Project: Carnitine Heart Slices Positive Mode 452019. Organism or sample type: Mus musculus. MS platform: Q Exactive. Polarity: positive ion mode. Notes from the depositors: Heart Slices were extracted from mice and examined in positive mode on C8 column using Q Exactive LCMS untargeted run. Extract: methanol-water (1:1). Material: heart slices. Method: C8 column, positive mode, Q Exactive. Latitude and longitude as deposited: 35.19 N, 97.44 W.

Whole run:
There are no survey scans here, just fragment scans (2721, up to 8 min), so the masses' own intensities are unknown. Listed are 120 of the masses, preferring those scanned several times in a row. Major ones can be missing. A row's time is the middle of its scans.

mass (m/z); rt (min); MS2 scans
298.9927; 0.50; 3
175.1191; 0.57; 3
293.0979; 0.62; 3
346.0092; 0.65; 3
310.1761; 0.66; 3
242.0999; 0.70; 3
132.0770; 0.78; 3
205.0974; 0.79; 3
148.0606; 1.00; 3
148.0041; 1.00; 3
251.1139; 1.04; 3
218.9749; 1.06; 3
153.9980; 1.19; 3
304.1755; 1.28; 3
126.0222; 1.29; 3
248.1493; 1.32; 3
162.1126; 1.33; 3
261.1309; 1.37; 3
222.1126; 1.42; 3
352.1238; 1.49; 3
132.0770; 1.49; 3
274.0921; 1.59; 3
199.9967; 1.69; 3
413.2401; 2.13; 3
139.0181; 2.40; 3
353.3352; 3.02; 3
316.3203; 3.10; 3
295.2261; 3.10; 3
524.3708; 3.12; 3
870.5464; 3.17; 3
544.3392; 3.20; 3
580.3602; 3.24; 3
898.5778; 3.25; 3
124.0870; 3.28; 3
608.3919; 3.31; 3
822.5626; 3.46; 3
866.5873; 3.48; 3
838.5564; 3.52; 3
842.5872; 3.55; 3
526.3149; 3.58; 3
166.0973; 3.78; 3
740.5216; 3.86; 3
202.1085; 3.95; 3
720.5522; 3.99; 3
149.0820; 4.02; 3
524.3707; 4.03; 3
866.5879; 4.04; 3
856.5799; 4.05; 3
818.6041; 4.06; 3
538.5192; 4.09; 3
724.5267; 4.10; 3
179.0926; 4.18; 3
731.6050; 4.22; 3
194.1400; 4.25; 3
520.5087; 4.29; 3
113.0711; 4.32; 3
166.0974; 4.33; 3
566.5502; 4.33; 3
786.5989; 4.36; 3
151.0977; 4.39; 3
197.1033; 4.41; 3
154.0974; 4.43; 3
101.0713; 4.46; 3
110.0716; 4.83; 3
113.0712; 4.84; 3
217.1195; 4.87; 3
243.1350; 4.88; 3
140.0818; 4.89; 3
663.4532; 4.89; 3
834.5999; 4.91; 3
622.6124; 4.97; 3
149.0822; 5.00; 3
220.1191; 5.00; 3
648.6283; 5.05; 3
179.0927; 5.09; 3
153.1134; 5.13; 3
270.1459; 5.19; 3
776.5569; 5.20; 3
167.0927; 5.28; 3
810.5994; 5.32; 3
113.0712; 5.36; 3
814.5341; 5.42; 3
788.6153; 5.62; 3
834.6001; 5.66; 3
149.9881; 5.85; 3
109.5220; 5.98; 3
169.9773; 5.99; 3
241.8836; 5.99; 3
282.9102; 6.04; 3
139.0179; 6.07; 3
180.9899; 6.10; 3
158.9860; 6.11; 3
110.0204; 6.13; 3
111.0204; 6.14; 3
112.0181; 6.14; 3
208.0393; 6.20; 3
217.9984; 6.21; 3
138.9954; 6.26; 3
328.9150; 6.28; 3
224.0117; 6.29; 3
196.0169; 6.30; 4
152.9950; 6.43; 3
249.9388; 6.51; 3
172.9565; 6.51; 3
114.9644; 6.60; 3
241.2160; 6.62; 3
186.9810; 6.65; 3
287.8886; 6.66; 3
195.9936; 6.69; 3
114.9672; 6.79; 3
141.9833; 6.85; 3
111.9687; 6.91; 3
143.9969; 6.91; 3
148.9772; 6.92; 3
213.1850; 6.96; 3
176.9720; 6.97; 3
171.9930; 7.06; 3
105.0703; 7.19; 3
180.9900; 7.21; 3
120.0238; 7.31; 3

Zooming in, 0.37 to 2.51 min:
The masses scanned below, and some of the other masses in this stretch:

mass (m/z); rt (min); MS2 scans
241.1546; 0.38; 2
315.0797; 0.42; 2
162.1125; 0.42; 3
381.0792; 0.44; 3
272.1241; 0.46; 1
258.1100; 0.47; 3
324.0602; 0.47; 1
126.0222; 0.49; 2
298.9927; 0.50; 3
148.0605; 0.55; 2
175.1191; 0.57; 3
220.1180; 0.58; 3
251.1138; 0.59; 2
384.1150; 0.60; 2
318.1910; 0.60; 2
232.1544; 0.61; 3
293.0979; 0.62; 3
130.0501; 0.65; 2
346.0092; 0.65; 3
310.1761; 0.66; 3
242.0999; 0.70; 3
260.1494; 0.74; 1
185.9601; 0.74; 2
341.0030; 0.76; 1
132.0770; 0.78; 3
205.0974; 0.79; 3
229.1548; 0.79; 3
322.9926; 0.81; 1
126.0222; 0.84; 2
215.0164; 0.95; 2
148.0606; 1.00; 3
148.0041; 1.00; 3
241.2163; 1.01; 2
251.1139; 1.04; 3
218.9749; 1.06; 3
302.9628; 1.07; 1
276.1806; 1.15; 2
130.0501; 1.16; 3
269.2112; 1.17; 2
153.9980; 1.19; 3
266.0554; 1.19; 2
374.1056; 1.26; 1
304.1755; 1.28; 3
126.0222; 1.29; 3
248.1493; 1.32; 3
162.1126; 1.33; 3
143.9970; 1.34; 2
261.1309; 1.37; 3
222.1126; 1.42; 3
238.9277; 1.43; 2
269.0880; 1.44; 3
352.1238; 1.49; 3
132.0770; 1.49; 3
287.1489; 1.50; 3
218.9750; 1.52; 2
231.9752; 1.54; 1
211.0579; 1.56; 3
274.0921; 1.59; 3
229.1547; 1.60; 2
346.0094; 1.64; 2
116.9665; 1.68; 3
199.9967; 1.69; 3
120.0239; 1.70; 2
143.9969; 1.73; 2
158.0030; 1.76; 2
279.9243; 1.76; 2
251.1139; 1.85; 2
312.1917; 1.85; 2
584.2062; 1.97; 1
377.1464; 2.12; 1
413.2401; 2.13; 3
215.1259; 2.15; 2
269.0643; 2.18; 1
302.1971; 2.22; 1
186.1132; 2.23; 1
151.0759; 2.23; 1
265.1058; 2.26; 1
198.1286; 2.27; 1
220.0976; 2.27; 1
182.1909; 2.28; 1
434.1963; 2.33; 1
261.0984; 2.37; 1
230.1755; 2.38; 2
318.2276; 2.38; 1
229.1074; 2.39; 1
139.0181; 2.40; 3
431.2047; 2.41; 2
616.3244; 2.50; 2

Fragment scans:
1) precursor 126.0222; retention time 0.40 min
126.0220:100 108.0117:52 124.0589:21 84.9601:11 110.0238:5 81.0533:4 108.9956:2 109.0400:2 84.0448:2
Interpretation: Taurine, NCCS(=O)(=O)O; C2H7NO3S, [M+H]+. No standard was run. Confidence 0.94. Likely class: Organic sulfonic acids and derivatives.
Candidates for C2H7NO3S [M+H]+, with the chance of each: Taurine, NCCS(=O)(=O)O 0.94; something else 0.06
Annotated peaks: 108.0117 C2H6NO2S+; 108.9956 C2H5O3S+; 126.0220 precursor

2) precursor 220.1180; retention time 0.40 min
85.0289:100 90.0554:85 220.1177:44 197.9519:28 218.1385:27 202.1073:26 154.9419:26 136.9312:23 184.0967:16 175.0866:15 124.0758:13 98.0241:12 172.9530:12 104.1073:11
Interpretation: [M+H]+ of C9H17NO5; best candidate, uncertain: pantothenic acid, CC(C)(CO)C(O)C(=O)NCCC(=O)O. Confidence 0.65.
Candidates for C9H17NO5 [M+H]+, with the chance of each: pantothenic acid, CC(C)(CO)C(O)C(=O)NCCC(=O)O 0.65; CC(C)(CO)C(O)C(=O)OCCC(N)=O 0.08; 3-[(2,4-dihydroxy-4-methylpentanoyl)amino]propanoic acid, CC(C)(O)CC(O)C(=O)NCCC(=O)O 0.06; 3-[(3,5-dihydroxy-3-methylpentanoyl)amino]propanoic acid, CC(O)(CCO)CC(=O)NCCC(=O)O 0.04; something else 0.17
Annotated peaks: 85.0289 C4H5O2+; 90.0554 C3H8NO2+; 98.0241 C4H4NO2+; 104.1073 C5H14NO+; 124.0758 C7H10NO+; 184.0967 C9H14NO3+; 202.1073 C9H16NO4+; 220.1177 precursor

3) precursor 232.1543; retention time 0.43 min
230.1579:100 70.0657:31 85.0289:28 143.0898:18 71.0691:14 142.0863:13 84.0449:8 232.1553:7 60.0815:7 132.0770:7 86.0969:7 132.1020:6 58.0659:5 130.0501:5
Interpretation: Composition C11H22NO4+; not identified further. This scan alone may not settle the call. Much of the strong signal is not assigned to this ion.

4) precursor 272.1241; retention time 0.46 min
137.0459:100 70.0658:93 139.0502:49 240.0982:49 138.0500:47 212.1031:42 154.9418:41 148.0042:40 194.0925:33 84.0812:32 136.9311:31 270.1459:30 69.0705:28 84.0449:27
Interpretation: Best ion formula, uncertain: C11H18N3O5+. This spectrum alone may not be enough to confirm it. Confidence 0.65.
Annotated peaks: 69.0705 C5H9+; 70.0658 C4H8N+; 84.0449 C4H6NO+; 84.0812 C5H10N+; 137.0459 C4H9O5+; 139.0502 C6H7N2O2+; 194.0925 C9H12N3O2+; 212.1031 C9H14N3O3+; 240.0982 C10H14N3O4+

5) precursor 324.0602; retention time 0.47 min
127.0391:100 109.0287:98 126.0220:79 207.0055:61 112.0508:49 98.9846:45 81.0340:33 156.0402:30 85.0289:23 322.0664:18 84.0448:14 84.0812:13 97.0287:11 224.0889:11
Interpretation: Fragments with one fitting formula: 112.0508 C4H6N3O+, 109.0287 C6H5O2+, 97.0287 C5H5O2+, 85.0289 C4H5O2+, 84.0812 C5H10N+, 84.0448 C4H6NO+, 81.0340 C5H5O+.

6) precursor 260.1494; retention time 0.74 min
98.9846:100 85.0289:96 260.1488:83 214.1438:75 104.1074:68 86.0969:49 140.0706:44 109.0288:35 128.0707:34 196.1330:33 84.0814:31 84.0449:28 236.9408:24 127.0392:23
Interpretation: Level 3: CAR 5:1;O | C12H21NO5 | [M+H]+.
Annotated peaks: 84.0449 C4H6NO+; 84.0814 C5H10N+; 85.0289 C4H5O2+; 86.0969 C5H12N+; 104.1074 C5H14NO+; 109.0288 C6H5O2+; 127.0392 C6H7O3+; 128.0707 C6H10NO2+; 140.0706 C7H10NO2+; 196.1330 C11H18NO2+; 214.1438 C11H20NO3+; 260.1488 precursor

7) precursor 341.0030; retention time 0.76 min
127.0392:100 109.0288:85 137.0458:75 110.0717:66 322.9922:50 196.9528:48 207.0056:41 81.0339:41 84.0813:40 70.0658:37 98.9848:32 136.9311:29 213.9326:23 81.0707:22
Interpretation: Fragments with one fitting formula: 110.0717 C5H8N3+, 109.0288 C6H5O2+, 84.0813 C5H10N+, 81.0707 C6H9+, 81.0339 C5H5O+, 70.0658 C4H8N+. Often a marker: 110.0717 (histidine immonium), 84.0813 (lysine or pipecolate immonium), 70.0658 (proline immonium); isomers are possible.

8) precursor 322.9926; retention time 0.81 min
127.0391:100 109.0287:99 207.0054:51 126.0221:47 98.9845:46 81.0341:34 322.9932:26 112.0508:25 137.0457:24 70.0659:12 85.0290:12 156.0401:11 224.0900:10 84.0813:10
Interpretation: Fragments with one fitting formula: 112.0508 C4H6N3O+, 109.0287 C6H5O2+, 85.0290 C4H5O2+, 84.0813 C5H10N+, 81.0341 C5H5O+, 70.0659 C4H8N+.

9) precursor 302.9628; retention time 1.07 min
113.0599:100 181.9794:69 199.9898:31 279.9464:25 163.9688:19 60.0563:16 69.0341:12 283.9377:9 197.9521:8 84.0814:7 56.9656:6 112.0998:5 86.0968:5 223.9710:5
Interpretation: Fragments with one fitting formula: 86.0968 C5H12N+, 84.0814 C5H10N+, 69.0341 C4H5O+.

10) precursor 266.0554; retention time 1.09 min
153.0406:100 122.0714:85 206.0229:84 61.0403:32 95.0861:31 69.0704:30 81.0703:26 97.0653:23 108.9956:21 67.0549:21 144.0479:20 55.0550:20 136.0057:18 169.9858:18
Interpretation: Candidate ion formulas, none certain: C6H12N5O5S+ 0.19. Fragments with one fitting formula: 122.0714 C6H8N3+, 55.0550 C4H7+.

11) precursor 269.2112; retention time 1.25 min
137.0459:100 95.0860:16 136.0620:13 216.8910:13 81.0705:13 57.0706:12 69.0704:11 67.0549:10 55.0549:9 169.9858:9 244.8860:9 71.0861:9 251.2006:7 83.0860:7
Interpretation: Composition C16H29O3+; not identified further. Much of the strong signal is not assigned to this ion.

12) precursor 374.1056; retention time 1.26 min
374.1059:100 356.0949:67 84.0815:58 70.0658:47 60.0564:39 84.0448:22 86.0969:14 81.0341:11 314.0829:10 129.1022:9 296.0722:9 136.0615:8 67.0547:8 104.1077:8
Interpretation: [M+Na]+ of C13H21NO10; a weak lead is CC(=O)NC1C(O)CC(O)(C(=O)O)OC1C(O)C(CO)OC(C)=O or something close to it. This scan alone may not settle the call. Confidence 0.51.
Annotated peaks: 67.0547 C5H7+; 70.0658 C4H8N+; 81.0341 C5H5O+; 84.0448 C4H6NO+; 84.0815 C5H10N+; 86.0969 C5H12N+; 104.1077 C5H14NO+; 136.0615 C4H10NO4+; 356.0949 C13H19NNaO9+; 374.1059 precursor

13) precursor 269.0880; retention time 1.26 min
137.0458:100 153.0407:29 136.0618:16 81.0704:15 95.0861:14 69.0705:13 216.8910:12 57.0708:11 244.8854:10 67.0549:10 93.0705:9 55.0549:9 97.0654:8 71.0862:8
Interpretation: [M+H]+ of C10H12N4O5, probably Inosine, O=c1nc[nH]c2c1ncn2C1OC(CO)C(O)C1O. Confidence 0.72.
Candidates for C10H12N4O5 [M+H]+, with the chance of each: Inosine, O=c1nc[nH]c2c1ncn2C1OC(CO)C(O)C1O 0.72; Allopurinol riboside, OCC1OC(n2ncc3c(O)ncnc32)C(O)C1O 0.06; something else 0.22
Annotated peaks: 55.0549 C4H7+; 57.0708 C4H9+; 67.0549 C5H7+; 69.0705 C5H9+; 81.0704 C6H9+; 93.0705 C7H9+; 95.0861 C7H11+; 97.0654 C6H9O+; 136.0618 C4H10NO4+; 137.0458 C5H5N4O+; 153.0407 C5H5N4O2+

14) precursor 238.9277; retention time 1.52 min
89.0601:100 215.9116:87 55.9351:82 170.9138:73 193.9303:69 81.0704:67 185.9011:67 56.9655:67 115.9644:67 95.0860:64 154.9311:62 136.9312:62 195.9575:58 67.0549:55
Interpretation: Likely inorganic or metal-containing ion. This scan alone may not settle the call. Confidence 0.78.

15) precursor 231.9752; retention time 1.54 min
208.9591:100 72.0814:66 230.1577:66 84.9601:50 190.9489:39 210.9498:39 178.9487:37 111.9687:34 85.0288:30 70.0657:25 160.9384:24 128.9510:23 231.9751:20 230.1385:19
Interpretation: Likely inorganic or metal-containing ion. This scan alone may not settle the call. Confidence 0.78.

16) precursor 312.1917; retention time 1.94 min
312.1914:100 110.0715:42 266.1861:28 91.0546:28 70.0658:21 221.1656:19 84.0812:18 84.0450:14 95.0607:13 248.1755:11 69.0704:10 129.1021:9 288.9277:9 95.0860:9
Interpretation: Likely formula C15H25N3O4 ([M+H]+, ion C15H26N3O4+). Confidence 0.79.
Candidates for C15H25N3O4 [M+H]+, with the chance of each: O=C(CCCCCCCCO)NC(Cc1cnc[nH]1)C(=O)O (in silico) 0.07; CCCCCCCC(O)C(=O)NC(Cc1cnc[nH]1)C(=O)O (in silico) 0.06; something else 0.87
Annotated peaks: 69.0704 C5H9+; 70.0658 C4H8N+; 84.0450 C4H6NO+; 84.0812 C5H10N+; 91.0546 C7H7+; 95.0607 C5H7N2+; 95.0860 C7H11+; 110.0715 C5H8N3+; 129.1021 C6H13N2O+; 221.1656 C13H21N2O+; 248.1755 C14H22N3O+; 266.1861 C14H24N3O2+; 312.1914 precursor

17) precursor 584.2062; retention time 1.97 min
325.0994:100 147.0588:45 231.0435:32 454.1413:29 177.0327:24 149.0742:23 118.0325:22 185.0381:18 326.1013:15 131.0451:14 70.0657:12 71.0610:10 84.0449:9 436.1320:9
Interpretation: Likely formula C21H37N5O10S2 ([M+H]+, ion C21H38N5O10S2+). Confidence 0.94.
Candidates for C21H37N5O10S2 [M+H]+, with the chance of each: CC(C)(CO)C(O)C(=O)NCCC(=O)NCCSSCC(NC(=O)CCC(N)C(=O)O)C(=O)NCC(=O)O (in silico) 0.23; something else 0.77
Annotated peaks: 70.0657 C4H8N+; 71.0610 C3H7N2+; 84.0449 C4H6NO+; 118.0325 C4H8NOS+; 131.0451 C4H7N2O3+; 147.0588 C5H11N2OS+; 149.0742 C5H13N2OS+; 185.0381 C7H9N2O2S+; 231.0435 C8H11N2O4S+; 454.1413 C18H24N5O7S+

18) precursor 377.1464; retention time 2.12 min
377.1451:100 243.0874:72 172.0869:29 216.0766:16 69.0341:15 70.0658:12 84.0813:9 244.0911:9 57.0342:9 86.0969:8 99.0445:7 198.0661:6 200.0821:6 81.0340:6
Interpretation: [M+H]+ of C17H20N4O6. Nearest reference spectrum Riboflavin, Cc1cc2nc3c(=O)[nH]c(=O)nc-3n(CC(O)C(O)C(O)CO)c2cc1C; the fit is partial, so an isomer is as likely. Belongs to Pteridines and derivatives.
Annotated peaks: 57.0342 C3H5O+; 69.0341 C4H5O+; 81.0340 C5H5O+; 99.0445 C5H7O2+; 172.0869 C10H10N3+; 198.0661 C11H8N3O+; 200.0821 C11H10N3O+; 216.0766 C11H10N3O2+; 377.1451 precursor

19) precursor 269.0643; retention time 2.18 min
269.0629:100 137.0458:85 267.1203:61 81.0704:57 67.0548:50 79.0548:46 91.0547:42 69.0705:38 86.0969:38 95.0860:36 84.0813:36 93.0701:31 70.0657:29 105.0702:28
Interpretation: Fragments with one fitting formula: 105.0702 C8H9+, 95.0860 C7H11+, 93.0701 C7H9+, 91.0547 C7H7+, 81.0704 C6H9+, 79.0548 C6H7+, 69.0705 C5H9+, 67.0548 C5H7+. Often a marker: 91.0547 (benzyl or tropylium); isomers are possible.

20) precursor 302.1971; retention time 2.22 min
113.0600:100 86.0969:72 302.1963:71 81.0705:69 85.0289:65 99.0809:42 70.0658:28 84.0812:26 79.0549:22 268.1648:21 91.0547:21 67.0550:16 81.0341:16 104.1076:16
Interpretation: [M+H]+ of CAR 8:1;O, C15H27NO5 (rule-based lipid annotation).
Annotated peaks: 67.0550 C5H7+; 70.0658 C4H8N+; 79.0549 C6H7+; 81.0341 C5H5O+; 81.0705 C6H9+; 84.0812 C5H10N+; 85.0289 C4H5O2+; 86.0969 C5H12N+; 91.0547 C7H7+; 99.0809 C6H11O+; 104.1076 C5H14NO+; 113.0600 C6H9O2+; 302.1963 precursor

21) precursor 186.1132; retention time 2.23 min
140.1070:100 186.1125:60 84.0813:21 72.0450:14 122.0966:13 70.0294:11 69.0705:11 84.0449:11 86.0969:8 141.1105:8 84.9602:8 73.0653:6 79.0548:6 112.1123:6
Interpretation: Composition C9H16NO3+; not identified further. Confidence 1.00. Likely class: Carboxylic acids and derivatives.
Annotated peaks: 69.0705 C5H9+; 70.0294 C3H4NO+; 72.0450 C3H6NO+; 73.0653 C4H9O+; 79.0548 C6H7+; 84.0449 C4H6NO+; 84.0813 C5H10N+; 86.0969 C5H12N+; 112.1123 C7H14N+; 122.0966 C8H12N+; 140.1070 C8H14NO+; 186.1125 precursor

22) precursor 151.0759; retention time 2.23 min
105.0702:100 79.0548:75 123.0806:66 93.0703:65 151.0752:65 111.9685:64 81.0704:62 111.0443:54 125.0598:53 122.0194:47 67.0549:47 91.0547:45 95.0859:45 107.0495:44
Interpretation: Composition C9H11O2+; not identified further. Confidence 0.92.
Annotated peaks: 67.0549 C5H7+; 79.0548 C6H7+; 81.0704 C6H9+; 91.0547 C7H7+; 93.0703 C7H9+; 95.0859 C7H11+; 105.0702 C8H9+; 107.0495 C7H7O+; 111.0443 C6H7O2+; 123.0806 C8H11O+; 125.0598 C7H9O2+; 151.0752 precursor

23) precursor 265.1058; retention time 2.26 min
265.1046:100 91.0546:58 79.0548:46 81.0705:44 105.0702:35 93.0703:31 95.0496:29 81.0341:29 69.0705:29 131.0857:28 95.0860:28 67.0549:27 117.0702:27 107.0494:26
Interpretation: Fragments with one fitting formula: 131.0857 C10H11+, 117.0702 C9H9+, 107.0494 C7H7O+, 105.0702 C8H9+, 95.0860 C7H11+, 95.0496 C6H7O+, 93.0703 C7H9+, 91.0546 C7H7+, 81.0705 C6H9+, 81.0341 C5H5O+, 79.0548 C6H7+, 69.0705 C5H9+, 67.0549 C5H7+. Often a marker: 91.0546 (benzyl or tropylium); isomers are possible.

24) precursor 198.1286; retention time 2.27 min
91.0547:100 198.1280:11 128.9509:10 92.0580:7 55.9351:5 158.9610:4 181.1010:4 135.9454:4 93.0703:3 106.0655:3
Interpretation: Composition C14H16N+; not identified further. Confidence 1.00. Likely class: Benzene and substituted derivatives.
Annotated peaks: 91.0547 C7H7+; 181.1010 C14H13+; 198.1280 precursor

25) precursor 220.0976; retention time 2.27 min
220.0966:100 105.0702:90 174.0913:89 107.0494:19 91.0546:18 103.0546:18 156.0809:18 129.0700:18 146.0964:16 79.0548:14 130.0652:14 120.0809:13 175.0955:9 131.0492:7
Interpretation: Composition C12H14NO3+; not identified further. Confidence 0.99. Likely class: Carboxylic acids and derivatives.
Annotated peaks: 79.0548 C6H7+; 91.0546 C7H7+; 103.0546 C8H7+; 105.0702 C8H9+; 107.0494 C7H7O+; 120.0809 C8H10N+; 129.0700 C10H9+; 130.0652 C9H8N+; 131.0492 C9H7O+; 146.0964 C10H12N+; 156.0809 C11H10N+; 174.0913 C11H12NO+; 220.0966 precursor

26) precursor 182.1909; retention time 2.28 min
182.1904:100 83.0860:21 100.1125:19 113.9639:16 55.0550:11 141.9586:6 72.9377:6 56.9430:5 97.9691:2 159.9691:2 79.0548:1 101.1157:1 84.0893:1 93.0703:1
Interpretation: Composition C12H24N+; not identified further. Confidence 1.00. Likely class: Organonitrogen compounds.
Annotated peaks: 55.0550 C4H7+; 79.0548 C6H7+; 83.0860 C6H11+; 93.0703 C7H9+; 100.1125 C6H14N+; 182.1904 precursor

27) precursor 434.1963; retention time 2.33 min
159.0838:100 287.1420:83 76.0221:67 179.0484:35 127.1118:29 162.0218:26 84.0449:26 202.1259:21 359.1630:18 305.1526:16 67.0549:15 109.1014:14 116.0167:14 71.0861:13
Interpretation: Likely formula C18H31N3O7S ([M+H]+, ion C18H32N3O7S+). Confidence 0.96. Likely class: Carboxylic acids and derivatives.
Candidates for C18H31N3O7S [M+H]+, with the chance of each: CCCCCC(=O)CCSCC(NC(=O)CCC(N)C(=O)O)C(=O)NCC(=O)O (in silico) 0.21; something else 0.79
Annotated peaks: 67.0549 C5H7+; 71.0861 C5H11+; 76.0221 C2H6NS+; 84.0449 C4H6NO+; 109.1014 C8H13+; 116.0167 C4H6NOS+; 127.1118 C8H15O+; 159.0838 C8H15OS+; 202.1259 C10H20NOS+; 287.1420 C13H23N2O3S+; 305.1526 C13H25N2O4S+; 359.1630 C16H27N2O5S+

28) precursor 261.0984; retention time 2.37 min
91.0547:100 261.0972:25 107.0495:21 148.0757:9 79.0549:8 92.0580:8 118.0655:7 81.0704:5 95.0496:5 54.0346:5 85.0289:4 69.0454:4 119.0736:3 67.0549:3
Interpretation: [M+H]+ of C12H12N4O3. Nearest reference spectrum Benznidazole, O=C(Cn1ccnc1[N+](=O)[O-])NCc1ccccc1; the fit is partial, so an isomer is as likely. (Allyl-type 1,3-dipolar organic compounds).
Annotated peaks: 54.0346 C3H4N+; 69.0454 C3H5N2+; 79.0549 C6H7+; 91.0547 C7H7+; 95.0496 C6H7O+; 107.0495 C7H7O+; 118.0655 C8H8N+; 148.0757 C9H10NO+; 261.0972 precursor

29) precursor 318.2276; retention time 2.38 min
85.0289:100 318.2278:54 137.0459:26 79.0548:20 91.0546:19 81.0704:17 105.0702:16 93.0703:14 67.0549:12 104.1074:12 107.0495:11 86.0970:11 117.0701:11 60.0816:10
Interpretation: acylcarnitine; CAR 9:0;O; C16H31NO5; [M+H]+.
Annotated peaks: 60.0816 C3H10N+; 67.0549 C5H7+; 79.0548 C6H7+; 81.0704 C6H9+; 85.0289 C4H5O2+; 86.0970 C5H12N+; 91.0546 C7H7+; 93.0703 C7H9+; 104.1074 C5H14NO+; 105.0702 C8H9+; 107.0495 C7H7O+; 117.0701 C9H9+; 137.0459 C4H9O5+; 318.2278 precursor

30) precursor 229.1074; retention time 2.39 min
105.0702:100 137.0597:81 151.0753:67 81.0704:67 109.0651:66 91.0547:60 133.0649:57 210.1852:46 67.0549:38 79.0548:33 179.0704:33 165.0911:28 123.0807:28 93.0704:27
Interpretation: Likely formula C11H16O5 ([M+H]+, ion C11H17O5+). Confidence 0.92.
Annotated peaks: 67.0549 C5H7+; 79.0548 C6H7+; 81.0704 C6H9+; 91.0547 C7H7+; 93.0704 C7H9+; 105.0702 C8H9+; 109.0651 C7H9O+; 123.0807 C8H11O+; 133.0649 C9H9O+; 137.0597 C8H9O2+; 151.0753 C9H11O2+; 165.0911 C10H13O2+; 179.0704 C10H11O3+

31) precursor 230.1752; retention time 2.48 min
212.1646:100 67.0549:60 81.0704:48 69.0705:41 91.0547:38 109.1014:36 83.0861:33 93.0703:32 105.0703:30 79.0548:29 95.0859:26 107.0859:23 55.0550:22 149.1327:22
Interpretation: Composition C12H24NO3+; not identified further. Confidence 0.99.
Annotated peaks: 55.0550 C4H7+; 67.0549 C5H7+; 69.0705 C5H9+; 79.0548 C6H7+; 81.0704 C6H9+; 83.0861 C6H11+; 91.0547 C7H7+; 93.0703 C7H9+; 95.0859 C7H11+; 105.0703 C8H9+; 107.0859 C8H11+; 109.1014 C8H13+; 149.1327 C11H17+; 212.1646 C12H22NO2+

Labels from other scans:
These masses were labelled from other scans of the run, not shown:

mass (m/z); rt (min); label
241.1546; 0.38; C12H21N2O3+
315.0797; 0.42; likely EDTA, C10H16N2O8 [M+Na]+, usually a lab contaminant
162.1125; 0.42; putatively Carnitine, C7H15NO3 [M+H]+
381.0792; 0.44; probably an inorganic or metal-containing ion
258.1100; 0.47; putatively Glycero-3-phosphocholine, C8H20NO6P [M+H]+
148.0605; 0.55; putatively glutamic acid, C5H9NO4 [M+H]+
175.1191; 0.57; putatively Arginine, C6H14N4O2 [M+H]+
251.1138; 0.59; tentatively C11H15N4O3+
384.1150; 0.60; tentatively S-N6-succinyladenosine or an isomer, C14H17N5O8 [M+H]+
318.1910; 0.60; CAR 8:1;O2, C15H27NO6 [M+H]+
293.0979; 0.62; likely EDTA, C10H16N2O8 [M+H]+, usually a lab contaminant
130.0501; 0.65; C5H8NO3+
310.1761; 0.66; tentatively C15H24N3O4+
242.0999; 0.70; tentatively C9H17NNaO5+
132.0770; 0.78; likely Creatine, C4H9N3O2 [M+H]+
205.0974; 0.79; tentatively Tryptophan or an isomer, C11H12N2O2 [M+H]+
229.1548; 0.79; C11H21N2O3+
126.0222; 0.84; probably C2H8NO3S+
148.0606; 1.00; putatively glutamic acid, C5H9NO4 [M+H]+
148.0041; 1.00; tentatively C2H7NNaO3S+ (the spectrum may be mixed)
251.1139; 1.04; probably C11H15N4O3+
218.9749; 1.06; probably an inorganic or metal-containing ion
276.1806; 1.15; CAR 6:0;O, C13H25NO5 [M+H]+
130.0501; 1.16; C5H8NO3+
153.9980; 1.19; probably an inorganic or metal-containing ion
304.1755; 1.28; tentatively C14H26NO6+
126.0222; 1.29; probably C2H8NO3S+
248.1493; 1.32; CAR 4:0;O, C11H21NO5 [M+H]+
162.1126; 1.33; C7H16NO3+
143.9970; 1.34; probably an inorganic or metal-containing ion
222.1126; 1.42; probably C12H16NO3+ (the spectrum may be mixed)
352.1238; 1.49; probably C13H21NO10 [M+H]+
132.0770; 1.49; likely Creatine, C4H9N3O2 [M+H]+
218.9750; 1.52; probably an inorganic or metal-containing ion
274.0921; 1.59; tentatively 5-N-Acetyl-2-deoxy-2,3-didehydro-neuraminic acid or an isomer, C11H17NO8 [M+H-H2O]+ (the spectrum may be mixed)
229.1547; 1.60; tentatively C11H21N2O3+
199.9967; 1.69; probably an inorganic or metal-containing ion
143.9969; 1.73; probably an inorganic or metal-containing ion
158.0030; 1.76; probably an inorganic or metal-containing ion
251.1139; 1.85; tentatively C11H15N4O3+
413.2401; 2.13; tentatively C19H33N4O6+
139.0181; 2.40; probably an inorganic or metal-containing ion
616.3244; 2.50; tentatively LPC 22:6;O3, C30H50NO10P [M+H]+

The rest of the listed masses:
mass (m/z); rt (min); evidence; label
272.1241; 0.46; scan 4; tentatively C11H18N3O5+
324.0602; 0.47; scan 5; unknown
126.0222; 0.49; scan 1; Taurine, C2H7NO3S [M+H]+
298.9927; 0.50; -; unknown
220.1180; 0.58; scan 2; tentatively pantothenic acid, C9H17NO5 [M+H]+
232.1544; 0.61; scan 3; probably C11H22NO4+ (the spectrum may be mixed)
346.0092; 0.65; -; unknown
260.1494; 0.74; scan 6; CAR 5:1;O, C12H21NO5 [M+H]+
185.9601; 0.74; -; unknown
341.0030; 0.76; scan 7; unknown
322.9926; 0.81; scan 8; unknown
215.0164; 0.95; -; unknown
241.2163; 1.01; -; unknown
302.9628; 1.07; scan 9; unknown
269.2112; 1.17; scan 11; probably C16H29O3+ (the spectrum may be mixed)
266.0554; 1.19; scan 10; unknown
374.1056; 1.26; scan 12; tentatively CC(=O)NC1C(O)CC(O)(C(=O)O)OC1C(O)C(CO)OC(C)=O or an isomer, C13H21NO10 [M+Na]+
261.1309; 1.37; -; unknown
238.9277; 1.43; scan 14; probably an inorganic or metal-containing ion
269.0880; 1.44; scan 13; likely Inosine, C10H12N4O5 [M+H]+
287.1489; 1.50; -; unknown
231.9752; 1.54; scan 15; probably an inorganic or metal-containing ion
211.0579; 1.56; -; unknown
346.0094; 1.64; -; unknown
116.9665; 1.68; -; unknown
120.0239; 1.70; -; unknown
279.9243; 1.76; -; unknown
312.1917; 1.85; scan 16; probably C15H25N3O4 [M+H]+
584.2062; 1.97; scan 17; probably C21H37N5O10S2 [M+H]+
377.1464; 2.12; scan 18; tentatively Riboflavin or an isomer, C17H20N4O6 [M+H]+
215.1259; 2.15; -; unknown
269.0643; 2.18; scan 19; unknown
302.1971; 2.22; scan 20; CAR 8:1;O, C15H27NO5 [M+H]+
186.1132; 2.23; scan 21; C9H16NO3+
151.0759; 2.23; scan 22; C9H11O2+
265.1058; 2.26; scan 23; unknown
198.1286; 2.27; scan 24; C14H16N+
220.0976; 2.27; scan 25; C12H14NO3+
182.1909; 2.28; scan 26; C12H24N+
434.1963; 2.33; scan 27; probably C18H31N3O7S [M+H]+
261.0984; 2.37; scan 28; tentatively Benznidazole or an isomer, C12H12N4O3 [M+H]+
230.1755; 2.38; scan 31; C12H24NO3+
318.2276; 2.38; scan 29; CAR 9:0;O, C16H31NO5 [M+H]+
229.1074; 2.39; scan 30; probably C11H16O5 [M+H]+
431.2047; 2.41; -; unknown